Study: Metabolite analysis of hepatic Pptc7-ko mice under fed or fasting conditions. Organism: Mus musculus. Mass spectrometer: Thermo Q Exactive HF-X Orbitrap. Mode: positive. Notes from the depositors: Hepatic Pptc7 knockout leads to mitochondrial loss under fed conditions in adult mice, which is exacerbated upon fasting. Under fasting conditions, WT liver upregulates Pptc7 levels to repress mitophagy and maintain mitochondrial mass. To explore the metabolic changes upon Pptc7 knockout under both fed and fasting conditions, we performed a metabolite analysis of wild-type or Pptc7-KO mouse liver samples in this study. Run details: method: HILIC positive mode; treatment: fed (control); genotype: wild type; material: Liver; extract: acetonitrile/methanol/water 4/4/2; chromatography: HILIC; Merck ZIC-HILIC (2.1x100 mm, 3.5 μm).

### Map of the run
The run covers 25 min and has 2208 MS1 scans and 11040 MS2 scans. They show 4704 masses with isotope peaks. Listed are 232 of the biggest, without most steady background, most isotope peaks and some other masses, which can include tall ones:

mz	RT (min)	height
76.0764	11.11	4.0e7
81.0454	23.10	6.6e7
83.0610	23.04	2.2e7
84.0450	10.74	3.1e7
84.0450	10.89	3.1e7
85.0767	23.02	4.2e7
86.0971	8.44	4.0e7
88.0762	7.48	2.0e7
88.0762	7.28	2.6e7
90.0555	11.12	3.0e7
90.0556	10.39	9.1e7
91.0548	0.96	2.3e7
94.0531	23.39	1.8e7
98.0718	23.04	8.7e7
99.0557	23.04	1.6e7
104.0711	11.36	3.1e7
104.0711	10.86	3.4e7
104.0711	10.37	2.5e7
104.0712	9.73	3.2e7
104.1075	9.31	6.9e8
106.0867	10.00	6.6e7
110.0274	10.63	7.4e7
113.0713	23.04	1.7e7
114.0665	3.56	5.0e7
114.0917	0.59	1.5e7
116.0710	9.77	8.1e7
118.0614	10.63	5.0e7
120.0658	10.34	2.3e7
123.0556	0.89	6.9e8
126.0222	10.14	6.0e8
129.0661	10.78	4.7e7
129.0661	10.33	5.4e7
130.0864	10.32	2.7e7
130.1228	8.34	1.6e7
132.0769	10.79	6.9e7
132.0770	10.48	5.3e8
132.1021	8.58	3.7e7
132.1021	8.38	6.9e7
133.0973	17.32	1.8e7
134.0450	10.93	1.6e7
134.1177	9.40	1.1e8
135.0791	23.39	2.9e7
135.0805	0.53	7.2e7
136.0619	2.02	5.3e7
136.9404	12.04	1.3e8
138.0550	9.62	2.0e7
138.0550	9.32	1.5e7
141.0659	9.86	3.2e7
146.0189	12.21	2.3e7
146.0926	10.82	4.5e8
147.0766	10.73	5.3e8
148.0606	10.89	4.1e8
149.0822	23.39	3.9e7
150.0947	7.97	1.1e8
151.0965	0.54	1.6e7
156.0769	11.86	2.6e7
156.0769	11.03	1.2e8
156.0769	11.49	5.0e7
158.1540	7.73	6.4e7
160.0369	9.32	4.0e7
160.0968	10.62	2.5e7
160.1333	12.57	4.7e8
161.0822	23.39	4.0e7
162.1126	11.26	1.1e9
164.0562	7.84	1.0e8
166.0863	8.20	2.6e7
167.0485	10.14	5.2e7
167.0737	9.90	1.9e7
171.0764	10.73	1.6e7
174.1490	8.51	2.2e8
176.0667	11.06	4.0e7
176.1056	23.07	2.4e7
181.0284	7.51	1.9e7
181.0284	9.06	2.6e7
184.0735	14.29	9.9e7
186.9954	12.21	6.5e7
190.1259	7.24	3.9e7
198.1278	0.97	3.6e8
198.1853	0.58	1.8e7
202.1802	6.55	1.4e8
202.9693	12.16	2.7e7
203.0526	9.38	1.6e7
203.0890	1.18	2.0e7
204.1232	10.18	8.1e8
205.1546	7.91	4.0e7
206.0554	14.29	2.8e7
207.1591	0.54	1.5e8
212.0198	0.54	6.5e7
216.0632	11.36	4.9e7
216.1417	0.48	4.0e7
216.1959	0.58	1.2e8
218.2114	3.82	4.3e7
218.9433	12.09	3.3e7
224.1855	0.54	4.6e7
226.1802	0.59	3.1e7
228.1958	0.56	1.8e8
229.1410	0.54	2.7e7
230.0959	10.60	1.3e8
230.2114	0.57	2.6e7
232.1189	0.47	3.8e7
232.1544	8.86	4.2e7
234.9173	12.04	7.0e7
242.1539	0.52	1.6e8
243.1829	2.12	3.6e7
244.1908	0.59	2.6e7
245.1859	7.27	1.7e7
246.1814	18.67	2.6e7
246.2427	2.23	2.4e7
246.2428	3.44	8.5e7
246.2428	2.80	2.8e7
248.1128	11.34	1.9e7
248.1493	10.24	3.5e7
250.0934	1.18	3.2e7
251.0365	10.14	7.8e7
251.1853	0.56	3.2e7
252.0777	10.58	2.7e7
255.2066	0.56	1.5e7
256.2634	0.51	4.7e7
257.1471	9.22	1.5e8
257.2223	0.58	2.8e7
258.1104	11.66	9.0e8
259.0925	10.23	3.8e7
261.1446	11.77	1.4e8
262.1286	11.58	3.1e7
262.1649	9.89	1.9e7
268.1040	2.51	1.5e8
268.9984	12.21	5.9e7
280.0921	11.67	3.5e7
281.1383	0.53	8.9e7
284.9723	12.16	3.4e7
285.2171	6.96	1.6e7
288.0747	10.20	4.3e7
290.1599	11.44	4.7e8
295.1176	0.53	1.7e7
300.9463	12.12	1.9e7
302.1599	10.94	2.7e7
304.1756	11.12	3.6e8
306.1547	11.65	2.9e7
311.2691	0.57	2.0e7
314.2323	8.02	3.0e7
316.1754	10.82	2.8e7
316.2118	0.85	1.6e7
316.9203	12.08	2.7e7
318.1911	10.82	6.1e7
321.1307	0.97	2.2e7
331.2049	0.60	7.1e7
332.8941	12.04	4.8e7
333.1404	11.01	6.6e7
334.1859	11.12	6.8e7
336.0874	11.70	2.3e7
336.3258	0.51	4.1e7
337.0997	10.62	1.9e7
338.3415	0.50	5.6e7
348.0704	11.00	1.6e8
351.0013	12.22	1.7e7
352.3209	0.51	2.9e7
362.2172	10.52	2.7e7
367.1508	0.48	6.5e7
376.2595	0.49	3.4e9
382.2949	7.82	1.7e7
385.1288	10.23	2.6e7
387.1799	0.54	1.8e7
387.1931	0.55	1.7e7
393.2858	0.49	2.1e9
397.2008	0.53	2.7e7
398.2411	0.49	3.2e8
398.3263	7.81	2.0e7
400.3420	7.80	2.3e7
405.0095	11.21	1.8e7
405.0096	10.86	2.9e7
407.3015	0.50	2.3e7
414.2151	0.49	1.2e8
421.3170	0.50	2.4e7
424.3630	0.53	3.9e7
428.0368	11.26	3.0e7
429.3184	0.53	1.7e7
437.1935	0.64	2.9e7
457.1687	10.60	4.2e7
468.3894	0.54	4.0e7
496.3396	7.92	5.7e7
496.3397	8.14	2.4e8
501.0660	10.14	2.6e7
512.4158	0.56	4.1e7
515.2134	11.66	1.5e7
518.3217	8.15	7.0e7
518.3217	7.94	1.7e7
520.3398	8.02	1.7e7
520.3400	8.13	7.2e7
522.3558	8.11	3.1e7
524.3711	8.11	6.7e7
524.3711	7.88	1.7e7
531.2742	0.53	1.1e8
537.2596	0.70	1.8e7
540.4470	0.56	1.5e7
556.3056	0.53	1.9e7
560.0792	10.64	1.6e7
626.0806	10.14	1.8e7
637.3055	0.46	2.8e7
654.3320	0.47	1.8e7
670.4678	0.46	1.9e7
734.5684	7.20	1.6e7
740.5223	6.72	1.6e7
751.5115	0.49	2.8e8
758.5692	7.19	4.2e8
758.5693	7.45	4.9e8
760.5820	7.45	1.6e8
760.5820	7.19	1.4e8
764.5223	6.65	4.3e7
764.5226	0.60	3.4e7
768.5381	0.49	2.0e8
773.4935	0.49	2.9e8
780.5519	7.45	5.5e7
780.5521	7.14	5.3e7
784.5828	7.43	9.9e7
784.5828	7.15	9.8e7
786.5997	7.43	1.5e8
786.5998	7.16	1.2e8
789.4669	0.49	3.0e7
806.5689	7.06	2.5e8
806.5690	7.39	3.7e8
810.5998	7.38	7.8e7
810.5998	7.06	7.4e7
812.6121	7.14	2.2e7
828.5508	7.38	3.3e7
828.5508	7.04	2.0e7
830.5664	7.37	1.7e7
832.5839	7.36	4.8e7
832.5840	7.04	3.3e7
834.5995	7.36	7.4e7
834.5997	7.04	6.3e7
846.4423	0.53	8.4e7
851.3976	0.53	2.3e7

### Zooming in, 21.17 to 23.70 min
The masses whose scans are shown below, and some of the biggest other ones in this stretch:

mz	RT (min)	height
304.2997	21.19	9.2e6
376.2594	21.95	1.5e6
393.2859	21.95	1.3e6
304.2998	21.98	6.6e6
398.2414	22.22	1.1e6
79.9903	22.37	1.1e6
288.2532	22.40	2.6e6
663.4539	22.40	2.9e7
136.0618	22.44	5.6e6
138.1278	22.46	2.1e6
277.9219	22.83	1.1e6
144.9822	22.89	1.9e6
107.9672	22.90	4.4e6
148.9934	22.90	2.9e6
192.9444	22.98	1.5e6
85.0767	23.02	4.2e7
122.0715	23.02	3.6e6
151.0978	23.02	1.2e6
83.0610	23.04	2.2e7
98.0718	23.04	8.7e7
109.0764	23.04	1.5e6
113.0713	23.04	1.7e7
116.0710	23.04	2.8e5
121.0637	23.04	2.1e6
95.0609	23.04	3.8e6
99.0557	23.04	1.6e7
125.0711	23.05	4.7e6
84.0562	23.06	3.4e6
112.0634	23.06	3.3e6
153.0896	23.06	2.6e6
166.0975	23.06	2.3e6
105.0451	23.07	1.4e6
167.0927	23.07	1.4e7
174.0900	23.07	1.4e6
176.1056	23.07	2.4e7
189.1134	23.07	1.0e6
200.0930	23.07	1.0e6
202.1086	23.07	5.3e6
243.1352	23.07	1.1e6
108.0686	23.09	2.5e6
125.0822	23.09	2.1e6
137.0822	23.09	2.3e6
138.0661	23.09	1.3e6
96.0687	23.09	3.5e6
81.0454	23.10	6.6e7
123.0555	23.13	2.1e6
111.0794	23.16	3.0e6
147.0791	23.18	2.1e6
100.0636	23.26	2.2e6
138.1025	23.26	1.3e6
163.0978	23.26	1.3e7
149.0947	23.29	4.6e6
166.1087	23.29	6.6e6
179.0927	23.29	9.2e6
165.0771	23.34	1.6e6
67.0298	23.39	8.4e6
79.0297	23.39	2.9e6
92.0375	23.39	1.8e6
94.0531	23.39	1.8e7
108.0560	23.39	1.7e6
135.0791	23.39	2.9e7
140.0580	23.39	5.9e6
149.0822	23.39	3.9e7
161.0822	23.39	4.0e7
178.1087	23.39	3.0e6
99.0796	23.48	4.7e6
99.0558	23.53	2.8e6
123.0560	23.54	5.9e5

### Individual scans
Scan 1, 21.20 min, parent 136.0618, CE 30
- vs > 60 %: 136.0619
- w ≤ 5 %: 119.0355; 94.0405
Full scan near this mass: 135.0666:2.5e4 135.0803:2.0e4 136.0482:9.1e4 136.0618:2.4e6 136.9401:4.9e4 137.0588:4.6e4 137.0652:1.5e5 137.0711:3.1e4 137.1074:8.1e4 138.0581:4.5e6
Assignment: Ion formula C5H6N5+; adduct and structure open. (p = 1.00).
Peak formulas, by exact mass: 94.0405 C4H4N3+ (loss of CH2N2) | 119.0355 C5H3N4+ (loss of NH3) | 136.0619 precursor

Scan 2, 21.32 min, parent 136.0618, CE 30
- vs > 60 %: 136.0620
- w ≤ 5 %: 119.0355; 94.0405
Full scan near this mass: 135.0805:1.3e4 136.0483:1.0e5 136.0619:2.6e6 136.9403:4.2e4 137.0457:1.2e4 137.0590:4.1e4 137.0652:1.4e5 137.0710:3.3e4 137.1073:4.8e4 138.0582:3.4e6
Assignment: Ion formula C5H6N5+; adduct and structure open. (p = 1.00).
Peak formulas, by exact mass: 94.0405 C4H4N3+ (loss of CH2N2) | 119.0355 C5H3N4+ (loss of NH3) | 136.0620 precursor

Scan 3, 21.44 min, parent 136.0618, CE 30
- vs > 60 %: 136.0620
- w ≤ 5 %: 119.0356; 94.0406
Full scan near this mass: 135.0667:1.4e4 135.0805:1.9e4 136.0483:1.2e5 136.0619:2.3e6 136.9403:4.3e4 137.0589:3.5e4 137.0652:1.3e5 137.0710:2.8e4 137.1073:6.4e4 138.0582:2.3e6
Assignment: Ion formula C5H6N5+; adduct and structure open. (p = 1.00).
Peak formulas, by exact mass: 94.0406 C4H4N3+ (loss of CH2N2) | 119.0356 C5H3N4+ (loss of NH3) | 136.0620 precursor

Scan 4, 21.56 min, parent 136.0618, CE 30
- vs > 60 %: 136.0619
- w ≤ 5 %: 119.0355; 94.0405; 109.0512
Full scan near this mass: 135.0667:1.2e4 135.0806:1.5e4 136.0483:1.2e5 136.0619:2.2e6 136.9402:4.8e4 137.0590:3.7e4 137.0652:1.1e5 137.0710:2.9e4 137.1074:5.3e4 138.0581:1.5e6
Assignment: Ion formula C5H6N5+; adduct and structure open. (p = 1.00).
Peak formulas, by exact mass: 94.0405 C4H4N3+ (loss of CH2N2) | 109.0512 C4H5N4+ (loss of HCN) | 119.0355 C5H3N4+ (loss of NH3) | 136.0619 precursor

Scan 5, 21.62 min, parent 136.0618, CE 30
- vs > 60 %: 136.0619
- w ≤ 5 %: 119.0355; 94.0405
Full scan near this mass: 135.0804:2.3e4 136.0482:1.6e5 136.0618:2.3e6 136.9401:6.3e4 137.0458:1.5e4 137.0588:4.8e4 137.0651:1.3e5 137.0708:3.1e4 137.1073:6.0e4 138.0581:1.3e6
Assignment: Ion formula C5H6N5+; adduct and structure open. (p = 1.00).
Peak formulas, by exact mass: 94.0405 C4H4N3+ (loss of CH2N2) | 119.0355 C5H3N4+ (loss of NH3) | 136.0619 precursor

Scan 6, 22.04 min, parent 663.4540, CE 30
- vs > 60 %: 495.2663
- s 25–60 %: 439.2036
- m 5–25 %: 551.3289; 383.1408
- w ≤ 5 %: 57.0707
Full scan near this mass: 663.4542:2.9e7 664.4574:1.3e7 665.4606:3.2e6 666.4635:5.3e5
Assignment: Likely Tris(2,4-di-tert-butylphenyl)phosphate, CC(C)(C)c1ccc(OP(=O)(Oc2ccc(C(C)(C)C)cc2C(C)(C)C)Oc2ccc(C(C)(C)C)cc2C(C)(C)C)c(C(C)(C)C)c1 or a close isomer (C42H63O4P, [M+H]+). (p = 0.83).
Peak formulas, by exact mass: 383.1408 C22H24O4P+ | 439.2036 C26H32O4P+ | 495.2663 C30H40O4P+ | 551.3289 C34H48O4P+
Chance of each structure for C42H63O4P [M+H]+: 0.43 Tris(2,4-di-tert-butylphenyl)phosphate, CC(C)(C)c1ccc(OP(=O)(Oc2ccc(C(C)(C)C)cc2C(C)(C)C)Oc2ccc(C(C)(C)C)cc2C(C)(C)C)c(C(C)(C)C)c1 | 0.03 tris(3,5-ditert-butylphenyl) phosphate, CC(C)(C)c1cc(OP(=O)(Oc2cc(C(C)(C)C)cc(C(C)(C)C)c2)Oc2cc(C(C)(C)C)cc(C(C)(C)C)c2)cc(C(C)(C)C)c1 | 0.54 something else

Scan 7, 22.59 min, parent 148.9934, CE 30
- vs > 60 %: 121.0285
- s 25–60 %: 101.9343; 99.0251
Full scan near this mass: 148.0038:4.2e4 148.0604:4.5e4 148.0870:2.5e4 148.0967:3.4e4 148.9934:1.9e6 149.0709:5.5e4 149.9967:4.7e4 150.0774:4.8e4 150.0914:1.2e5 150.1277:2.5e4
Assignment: Reads as inorganic or metal-containing ion. This scan alone may not settle the call. (p = 0.77)

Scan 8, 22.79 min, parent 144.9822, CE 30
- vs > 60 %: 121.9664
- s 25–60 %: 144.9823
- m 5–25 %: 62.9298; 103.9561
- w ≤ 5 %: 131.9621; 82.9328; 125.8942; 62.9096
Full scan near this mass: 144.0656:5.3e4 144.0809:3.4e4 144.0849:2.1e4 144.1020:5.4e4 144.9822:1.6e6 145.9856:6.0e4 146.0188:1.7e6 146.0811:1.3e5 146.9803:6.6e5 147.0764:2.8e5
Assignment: Reads as inorganic or metal-containing ion. (p = 0.80)

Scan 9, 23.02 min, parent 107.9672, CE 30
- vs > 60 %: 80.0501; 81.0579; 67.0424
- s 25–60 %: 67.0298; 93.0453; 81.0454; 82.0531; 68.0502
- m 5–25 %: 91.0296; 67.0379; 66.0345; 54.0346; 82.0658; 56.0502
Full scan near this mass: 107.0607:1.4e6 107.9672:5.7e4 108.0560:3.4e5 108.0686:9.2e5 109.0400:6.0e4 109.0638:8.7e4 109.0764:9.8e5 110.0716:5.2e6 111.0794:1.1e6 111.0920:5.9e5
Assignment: Unknown. The spectrum may be mixed.

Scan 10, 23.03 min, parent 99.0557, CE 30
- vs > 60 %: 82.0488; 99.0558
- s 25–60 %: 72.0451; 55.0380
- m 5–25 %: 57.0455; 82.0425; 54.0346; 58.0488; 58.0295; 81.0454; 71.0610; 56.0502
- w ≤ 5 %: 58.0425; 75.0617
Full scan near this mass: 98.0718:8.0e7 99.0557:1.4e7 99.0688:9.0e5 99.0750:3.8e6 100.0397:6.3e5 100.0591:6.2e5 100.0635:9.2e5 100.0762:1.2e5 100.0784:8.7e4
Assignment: Neutral losses: H2O to 81.0454, HCN to 72.0451, C2H2O to 57.0455, CH3NO to 54.0346. By mass alone: 81.0454 C4H5N2+, 72.0451 C3H6NO+, 71.0610 C3H7N2+, 56.0502 C3H6N+.

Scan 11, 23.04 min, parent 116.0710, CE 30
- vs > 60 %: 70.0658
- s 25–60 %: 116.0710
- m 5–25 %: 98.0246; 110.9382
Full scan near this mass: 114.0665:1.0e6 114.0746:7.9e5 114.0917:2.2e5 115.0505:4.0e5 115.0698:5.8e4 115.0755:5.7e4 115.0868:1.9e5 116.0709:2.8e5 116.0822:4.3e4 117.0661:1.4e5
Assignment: Likely formula C5H9NO2 ([M+H]+, ion C5H10NO2+). (p = 0.72). Likely class: Carboxylic acids and derivatives.
Peak formulas, by exact mass: 70.0658 C4H8N+ (loss of CH2O2) | 116.0710 precursor
Chance of each structure for C5H9NO2 [M+H]+: 0.32 Proline, O=C(O)C1CCCN1 | 0.03 Allylglycine, C=CCC(N)C(=O)O | 0.65 something else

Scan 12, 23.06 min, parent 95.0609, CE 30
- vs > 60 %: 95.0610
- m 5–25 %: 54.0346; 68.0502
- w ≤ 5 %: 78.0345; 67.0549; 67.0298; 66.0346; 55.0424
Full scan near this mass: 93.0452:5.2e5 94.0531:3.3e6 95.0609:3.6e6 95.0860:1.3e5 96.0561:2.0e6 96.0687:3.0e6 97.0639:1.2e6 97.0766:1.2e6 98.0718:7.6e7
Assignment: Neutral losses: NH3 to 78.0345, HCN to 68.0502. By mass alone: 78.0345 C5H4N+, 68.0502 C4H6N+, 67.0549 C5H7+, 67.0298 C3H3N2+, 66.0346 C4H4N+.

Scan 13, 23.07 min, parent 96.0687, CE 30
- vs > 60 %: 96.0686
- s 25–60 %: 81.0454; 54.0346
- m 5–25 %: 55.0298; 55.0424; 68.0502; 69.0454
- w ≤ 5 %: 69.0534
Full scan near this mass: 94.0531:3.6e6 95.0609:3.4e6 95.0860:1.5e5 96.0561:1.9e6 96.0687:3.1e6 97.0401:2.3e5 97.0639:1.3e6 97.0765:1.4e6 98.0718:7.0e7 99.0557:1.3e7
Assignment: By mass alone: 81.0454 C4H5N2+, 69.0454 C3H5N2+, 68.0502 C4H6N+.

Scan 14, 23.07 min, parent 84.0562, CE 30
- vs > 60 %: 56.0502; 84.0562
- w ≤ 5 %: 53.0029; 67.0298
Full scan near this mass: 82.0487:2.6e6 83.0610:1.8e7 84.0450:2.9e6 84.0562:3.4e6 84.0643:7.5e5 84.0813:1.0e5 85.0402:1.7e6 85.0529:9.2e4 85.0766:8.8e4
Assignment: Likely formula C3H5N3 ([M+H]+, ion C3H6N3+). The spectrum may be mixed.

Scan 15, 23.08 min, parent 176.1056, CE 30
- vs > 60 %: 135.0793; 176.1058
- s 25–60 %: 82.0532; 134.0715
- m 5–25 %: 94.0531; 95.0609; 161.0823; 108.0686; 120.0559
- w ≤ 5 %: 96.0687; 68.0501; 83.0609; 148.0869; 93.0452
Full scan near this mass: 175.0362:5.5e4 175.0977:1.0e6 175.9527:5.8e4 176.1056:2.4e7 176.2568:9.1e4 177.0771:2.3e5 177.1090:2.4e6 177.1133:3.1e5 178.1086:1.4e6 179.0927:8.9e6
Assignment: By mass alone: 161.0823 C8H9N4+, 134.0715 C7H8N3+, 120.0559 C6H6N3+.

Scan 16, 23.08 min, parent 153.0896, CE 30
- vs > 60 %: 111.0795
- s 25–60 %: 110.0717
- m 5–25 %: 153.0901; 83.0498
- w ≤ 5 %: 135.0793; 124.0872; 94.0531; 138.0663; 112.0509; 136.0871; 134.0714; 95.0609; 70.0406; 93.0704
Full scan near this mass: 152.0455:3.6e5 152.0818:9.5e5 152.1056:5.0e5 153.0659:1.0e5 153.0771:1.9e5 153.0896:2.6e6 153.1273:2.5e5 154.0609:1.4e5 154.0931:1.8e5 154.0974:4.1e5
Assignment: Neutral losses: C2H2O to 111.0795. By mass alone: 110.0717 C5H8N3+, 83.0498 C5H7O+.

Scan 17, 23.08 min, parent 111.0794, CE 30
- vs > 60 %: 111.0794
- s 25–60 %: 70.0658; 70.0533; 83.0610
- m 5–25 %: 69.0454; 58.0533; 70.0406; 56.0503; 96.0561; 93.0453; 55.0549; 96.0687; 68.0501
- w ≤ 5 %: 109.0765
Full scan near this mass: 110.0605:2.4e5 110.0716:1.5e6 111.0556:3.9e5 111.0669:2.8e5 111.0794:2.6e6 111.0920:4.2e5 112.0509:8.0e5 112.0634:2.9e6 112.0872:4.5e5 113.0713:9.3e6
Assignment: By mass alone: 96.0561 C4H6N3+, 83.0610 C4H7N2+, 70.0658 C4H8N+, 70.0406 C2H4N3+, 69.0454 C3H5N2+, 68.0501 C4H6N+, 55.0549 C4H7+.

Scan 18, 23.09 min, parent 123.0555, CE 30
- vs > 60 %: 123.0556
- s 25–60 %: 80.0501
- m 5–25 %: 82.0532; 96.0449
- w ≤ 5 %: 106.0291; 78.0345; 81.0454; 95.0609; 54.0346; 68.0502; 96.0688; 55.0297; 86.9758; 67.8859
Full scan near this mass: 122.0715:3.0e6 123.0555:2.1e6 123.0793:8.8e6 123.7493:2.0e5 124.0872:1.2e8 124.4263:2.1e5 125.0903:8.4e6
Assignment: Likely Nicotinamide, NC(=O)c1cccnc1 (C6H6N2O, [M+H]+). (p = 0.87) Likely class: Pyridines and derivatives. The spectrum may be mixed.
Peak formulas, by exact mass: 78.0345 C5H4N+ (loss of CH3NO) | 80.0501 C5H6N+ (loss of HNCO) | 81.0454 C4H5N2+ (loss of C2H2O) | 95.0609 C5H7N2+ (loss of CO) | 96.0449 C5H6NO+ (loss of HCN) | 106.0291 C6H4NO+ (loss of NH3) | 123.0556 precursor
Chance of each structure for C6H6N2O [M+H]+: 0.87 Nicotinamide, NC(=O)c1cccnc1 | 0.13 something else

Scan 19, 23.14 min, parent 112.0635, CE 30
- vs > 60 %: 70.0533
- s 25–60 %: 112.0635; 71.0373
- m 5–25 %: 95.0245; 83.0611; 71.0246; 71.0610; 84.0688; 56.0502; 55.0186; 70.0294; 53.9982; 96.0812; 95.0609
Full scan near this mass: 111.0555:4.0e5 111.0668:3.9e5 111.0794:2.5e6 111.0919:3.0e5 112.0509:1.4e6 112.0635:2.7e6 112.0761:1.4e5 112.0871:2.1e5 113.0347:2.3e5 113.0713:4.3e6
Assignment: Neutral losses: CO to 84.0688, C2H2O to 70.0533. By mass alone: 95.0609 C5H7N2+, 83.0611 C4H7N2+, 71.0610 C3H7N2+, 71.0246 C2H3N2O+, 70.0294 C3H4NO+, 56.0502 C3H6N+.

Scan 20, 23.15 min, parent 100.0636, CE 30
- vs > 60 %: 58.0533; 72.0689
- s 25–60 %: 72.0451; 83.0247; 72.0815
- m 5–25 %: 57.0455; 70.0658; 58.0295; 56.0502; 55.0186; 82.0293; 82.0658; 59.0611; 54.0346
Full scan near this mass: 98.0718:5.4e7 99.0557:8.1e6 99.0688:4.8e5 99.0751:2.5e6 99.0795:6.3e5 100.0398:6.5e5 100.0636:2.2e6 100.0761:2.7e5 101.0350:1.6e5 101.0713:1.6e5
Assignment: Neutral losses: CO to 72.0689, C2H2O to 58.0533. By mass alone: 72.0451 C3H6NO+, 70.0658 C4H8N+, 59.0611 C2H7N2+, 56.0502 C3H6N+.

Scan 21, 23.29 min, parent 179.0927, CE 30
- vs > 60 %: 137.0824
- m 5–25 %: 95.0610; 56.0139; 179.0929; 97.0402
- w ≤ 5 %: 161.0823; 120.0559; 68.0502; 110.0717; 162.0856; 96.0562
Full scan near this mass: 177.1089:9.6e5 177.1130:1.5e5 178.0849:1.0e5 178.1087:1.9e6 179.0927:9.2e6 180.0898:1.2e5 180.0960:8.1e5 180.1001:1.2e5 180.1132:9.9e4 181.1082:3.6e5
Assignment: Ion formula C8H11N4O+; adduct and structure open. (p = 1.00).
Peak formulas, by exact mass: 56.0139 C2H2NO+ | 95.0610 C5H7N2+ (loss of C3H4N2O) | 97.0402 C4H5N2O+ (loss of C4H6N2) | 137.0824 C6H9N4+ (loss of C2H2O) | 161.0823 C8H9N4+ (loss of H2O) | 179.0929 precursor

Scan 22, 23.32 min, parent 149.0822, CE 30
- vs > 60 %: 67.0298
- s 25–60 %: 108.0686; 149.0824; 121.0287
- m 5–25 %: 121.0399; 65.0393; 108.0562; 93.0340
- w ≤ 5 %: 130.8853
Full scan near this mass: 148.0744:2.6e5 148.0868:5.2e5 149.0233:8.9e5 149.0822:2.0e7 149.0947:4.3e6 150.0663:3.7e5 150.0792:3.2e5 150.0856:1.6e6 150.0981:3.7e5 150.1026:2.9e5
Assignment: Ion formula C7H9N4+; adduct and structure open. (p = 0.98).
Peak formulas, by exact mass: 65.0393 C5H5+ (loss of C2H4N4) | 67.0298 C3H3N2+ (loss of C4H6N2) | 108.0562 C5H6N3+ (loss of C2H3N) | 108.0686 C6H8N2+• | 149.0824 precursor
Chance of each structure for C7H8N4 [M+H]+: 0.40 (2,6-dimethylpyrimidin-4-yl)cyanamide, Cc1cc(NC#N)nc(C)n1 | 0.08 5,7-dimethyl-[1,2,4]triazolo[1,5-a]pyrimidine, Cc1cc(C)n2ncnc2n1 | 0.06 (4,6-Dimethylpyrimidin-2-yl)cyanamide, Cc1cc(C)nc(NC#N)n1 | 0.46 something else

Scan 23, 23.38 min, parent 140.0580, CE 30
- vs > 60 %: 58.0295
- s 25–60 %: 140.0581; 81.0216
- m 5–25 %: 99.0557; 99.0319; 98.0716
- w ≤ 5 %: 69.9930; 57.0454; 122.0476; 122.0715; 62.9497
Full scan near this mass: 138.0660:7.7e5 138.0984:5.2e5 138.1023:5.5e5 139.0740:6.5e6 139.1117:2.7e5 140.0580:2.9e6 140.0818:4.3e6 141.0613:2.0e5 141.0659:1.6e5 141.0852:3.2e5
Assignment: By mass alone: 99.0557 C4H7N2O+. The spectrum may be mixed.

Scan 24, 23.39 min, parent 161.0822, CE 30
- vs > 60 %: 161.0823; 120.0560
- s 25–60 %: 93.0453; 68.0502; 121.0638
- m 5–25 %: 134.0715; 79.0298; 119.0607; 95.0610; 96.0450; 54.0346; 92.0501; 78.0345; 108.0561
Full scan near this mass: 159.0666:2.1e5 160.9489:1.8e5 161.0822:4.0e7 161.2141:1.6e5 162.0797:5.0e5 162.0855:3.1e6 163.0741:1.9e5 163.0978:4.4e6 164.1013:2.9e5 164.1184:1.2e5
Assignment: Ion formula C8H9N4+; adduct and structure open. (p = 1.00).
Peak formulas, by exact mass: 54.0346 C3H4N+ | 68.0502 C4H6N+ (loss of C4H3N3) | 78.0345 C5H4N+ (loss of C3H5N3) | 79.0298 C4H3N2+ (loss of C4H6N2) | 92.0501 C6H6N+ (loss of C2H3N3) | 93.0453 C5H5N2+ (loss of C3H4N2) | 95.0610 C5H7N2+ (loss of C3H2N2) | 108.0561 C5H6N3+ (loss of C3H3N) | 119.0607 C7H7N2+ (loss of CH2N2) | 120.0560 C6H6N3+ (loss of C2H3N) | 121.0638 C6H7N3+• | 134.0715 C7H8N3+ (loss of HCN) | 161.0823 precursor

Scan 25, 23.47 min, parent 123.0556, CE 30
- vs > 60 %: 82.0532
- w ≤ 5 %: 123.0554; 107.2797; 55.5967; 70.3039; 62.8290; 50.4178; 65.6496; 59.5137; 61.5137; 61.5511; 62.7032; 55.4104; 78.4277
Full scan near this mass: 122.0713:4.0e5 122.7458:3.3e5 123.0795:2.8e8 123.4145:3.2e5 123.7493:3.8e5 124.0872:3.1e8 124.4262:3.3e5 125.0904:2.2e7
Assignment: Tentative composition C6H7N2O+. This scan alone may not settle the call. (p = 0.73) The spectrum may be mixed.

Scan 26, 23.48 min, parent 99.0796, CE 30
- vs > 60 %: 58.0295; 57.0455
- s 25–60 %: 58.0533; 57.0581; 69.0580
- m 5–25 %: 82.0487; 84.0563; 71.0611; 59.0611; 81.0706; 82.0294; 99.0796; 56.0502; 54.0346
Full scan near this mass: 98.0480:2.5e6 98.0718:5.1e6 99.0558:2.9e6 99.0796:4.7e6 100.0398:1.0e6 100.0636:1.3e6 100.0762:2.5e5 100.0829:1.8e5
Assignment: By mass alone: 84.0563 C3H6N3+, 81.0706 C6H9+, 71.0611 C3H7N2+.

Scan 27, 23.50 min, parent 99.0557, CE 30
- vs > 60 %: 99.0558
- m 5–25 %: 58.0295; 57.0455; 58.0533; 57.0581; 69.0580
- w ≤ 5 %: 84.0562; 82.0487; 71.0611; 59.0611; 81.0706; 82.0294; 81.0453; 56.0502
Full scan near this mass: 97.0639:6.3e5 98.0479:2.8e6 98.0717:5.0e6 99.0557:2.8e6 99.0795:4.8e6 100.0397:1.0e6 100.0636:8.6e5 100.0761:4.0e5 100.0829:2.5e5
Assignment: Neutral losses: C2H2O to 57.0455. By mass alone: 82.0294 C4H4NO+, 81.0453 C4H5N2+, 71.0611 C3H7N2+. The spectrum may be mixed.

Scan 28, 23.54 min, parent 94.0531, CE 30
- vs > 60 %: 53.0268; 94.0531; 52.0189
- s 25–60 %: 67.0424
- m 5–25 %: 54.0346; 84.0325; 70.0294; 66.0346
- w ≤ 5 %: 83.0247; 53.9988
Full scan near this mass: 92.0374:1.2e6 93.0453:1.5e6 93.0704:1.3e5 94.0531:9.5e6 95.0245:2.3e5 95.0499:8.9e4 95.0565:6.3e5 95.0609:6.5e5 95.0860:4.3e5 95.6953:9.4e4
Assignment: Neutral losses: HCN to 67.0424. By mass alone: 66.0346 C4H4N+.

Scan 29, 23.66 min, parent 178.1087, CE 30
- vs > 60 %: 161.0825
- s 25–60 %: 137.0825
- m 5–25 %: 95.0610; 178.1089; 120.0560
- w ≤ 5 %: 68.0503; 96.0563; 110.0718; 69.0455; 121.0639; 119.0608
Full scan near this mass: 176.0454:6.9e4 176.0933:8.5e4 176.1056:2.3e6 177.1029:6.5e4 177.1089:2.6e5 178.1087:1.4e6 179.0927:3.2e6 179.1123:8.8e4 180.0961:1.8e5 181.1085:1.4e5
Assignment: Ion formula C8H12N5+; adduct and structure open. (p = 1.00).
Peak formulas, by exact mass: 68.0503 C4H6N+ | 95.0610 C5H7N2+ (loss of C3H5N3) | 120.0560 C6H6N3+ (loss of C2H6N2) | 137.0825 C6H9N4+ (loss of C2H3N) | 161.0825 C8H9N4+ (loss of NH3) | 178.1089 precursor

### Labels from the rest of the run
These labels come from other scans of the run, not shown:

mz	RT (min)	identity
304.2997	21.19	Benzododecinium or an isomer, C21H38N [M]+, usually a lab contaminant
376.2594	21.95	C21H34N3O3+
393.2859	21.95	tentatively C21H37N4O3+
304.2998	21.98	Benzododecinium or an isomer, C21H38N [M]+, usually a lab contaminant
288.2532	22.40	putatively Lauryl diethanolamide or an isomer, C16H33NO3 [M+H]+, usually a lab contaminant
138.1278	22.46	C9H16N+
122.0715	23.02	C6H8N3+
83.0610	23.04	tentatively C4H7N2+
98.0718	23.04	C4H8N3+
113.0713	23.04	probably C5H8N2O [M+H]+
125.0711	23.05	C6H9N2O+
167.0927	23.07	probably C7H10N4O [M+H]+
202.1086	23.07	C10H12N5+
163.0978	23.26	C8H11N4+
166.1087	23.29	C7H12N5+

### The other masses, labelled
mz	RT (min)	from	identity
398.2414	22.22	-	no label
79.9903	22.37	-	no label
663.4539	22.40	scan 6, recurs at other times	likely Tris(2,4-di-tert-butylphenyl)phosphate or an isomer, C42H63O4P [M+H]+, usually a lab contaminant (perhaps background, or a peak's tail)
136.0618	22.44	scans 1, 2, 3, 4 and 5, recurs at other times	C5H6N5+ (perhaps background, or a peak's tail)
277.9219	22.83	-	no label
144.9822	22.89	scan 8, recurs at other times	probably an inorganic or metal-containing ion (perhaps background, or a peak's tail)
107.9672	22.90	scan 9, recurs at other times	no label (perhaps background, or a peak's tail)
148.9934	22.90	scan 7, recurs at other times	probably an inorganic or metal-containing ion (perhaps background, or a peak's tail)
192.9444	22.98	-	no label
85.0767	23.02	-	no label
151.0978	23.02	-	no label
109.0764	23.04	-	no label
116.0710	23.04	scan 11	probably C5H9NO2 [M+H]+
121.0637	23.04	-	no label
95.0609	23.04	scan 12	no label
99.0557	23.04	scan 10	no label
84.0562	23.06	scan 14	probably C3H5N3 [M+H]+ (the spectrum may be mixed)
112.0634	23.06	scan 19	no label
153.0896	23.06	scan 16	no label
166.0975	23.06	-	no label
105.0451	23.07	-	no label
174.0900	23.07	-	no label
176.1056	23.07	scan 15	no label
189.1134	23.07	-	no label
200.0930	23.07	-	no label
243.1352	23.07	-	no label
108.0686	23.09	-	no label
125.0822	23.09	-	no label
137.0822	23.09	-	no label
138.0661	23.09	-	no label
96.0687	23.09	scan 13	no label
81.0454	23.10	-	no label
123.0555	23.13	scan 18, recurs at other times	likely Nicotinamide, C6H6N2O [M+H]+ (the spectrum may be mixed) (perhaps background, or a peak's tail)
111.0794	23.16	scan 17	no label
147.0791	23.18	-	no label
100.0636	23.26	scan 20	no label
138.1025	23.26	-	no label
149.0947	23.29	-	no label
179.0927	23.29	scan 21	C8H11N4O+
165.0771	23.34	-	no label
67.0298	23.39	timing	probably an in-source fragment of the molecule that gives 149.0822 (C7H9N4+)
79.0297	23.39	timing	probably an in-source fragment of the molecule that gives 161.0822 (C8H9N4+)
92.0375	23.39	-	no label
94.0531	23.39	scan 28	no label
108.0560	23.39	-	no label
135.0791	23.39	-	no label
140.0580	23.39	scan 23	no label
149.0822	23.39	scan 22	C7H9N4+
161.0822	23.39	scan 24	C8H9N4+
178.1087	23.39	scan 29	C8H12N5+
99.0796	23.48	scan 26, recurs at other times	no label (perhaps background, or a peak's tail)
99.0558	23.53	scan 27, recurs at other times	no label (perhaps background, or a peak's tail)
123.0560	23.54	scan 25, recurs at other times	tentatively C6H7N2O+ (the spectrum may be mixed) (perhaps background, or a peak's tail)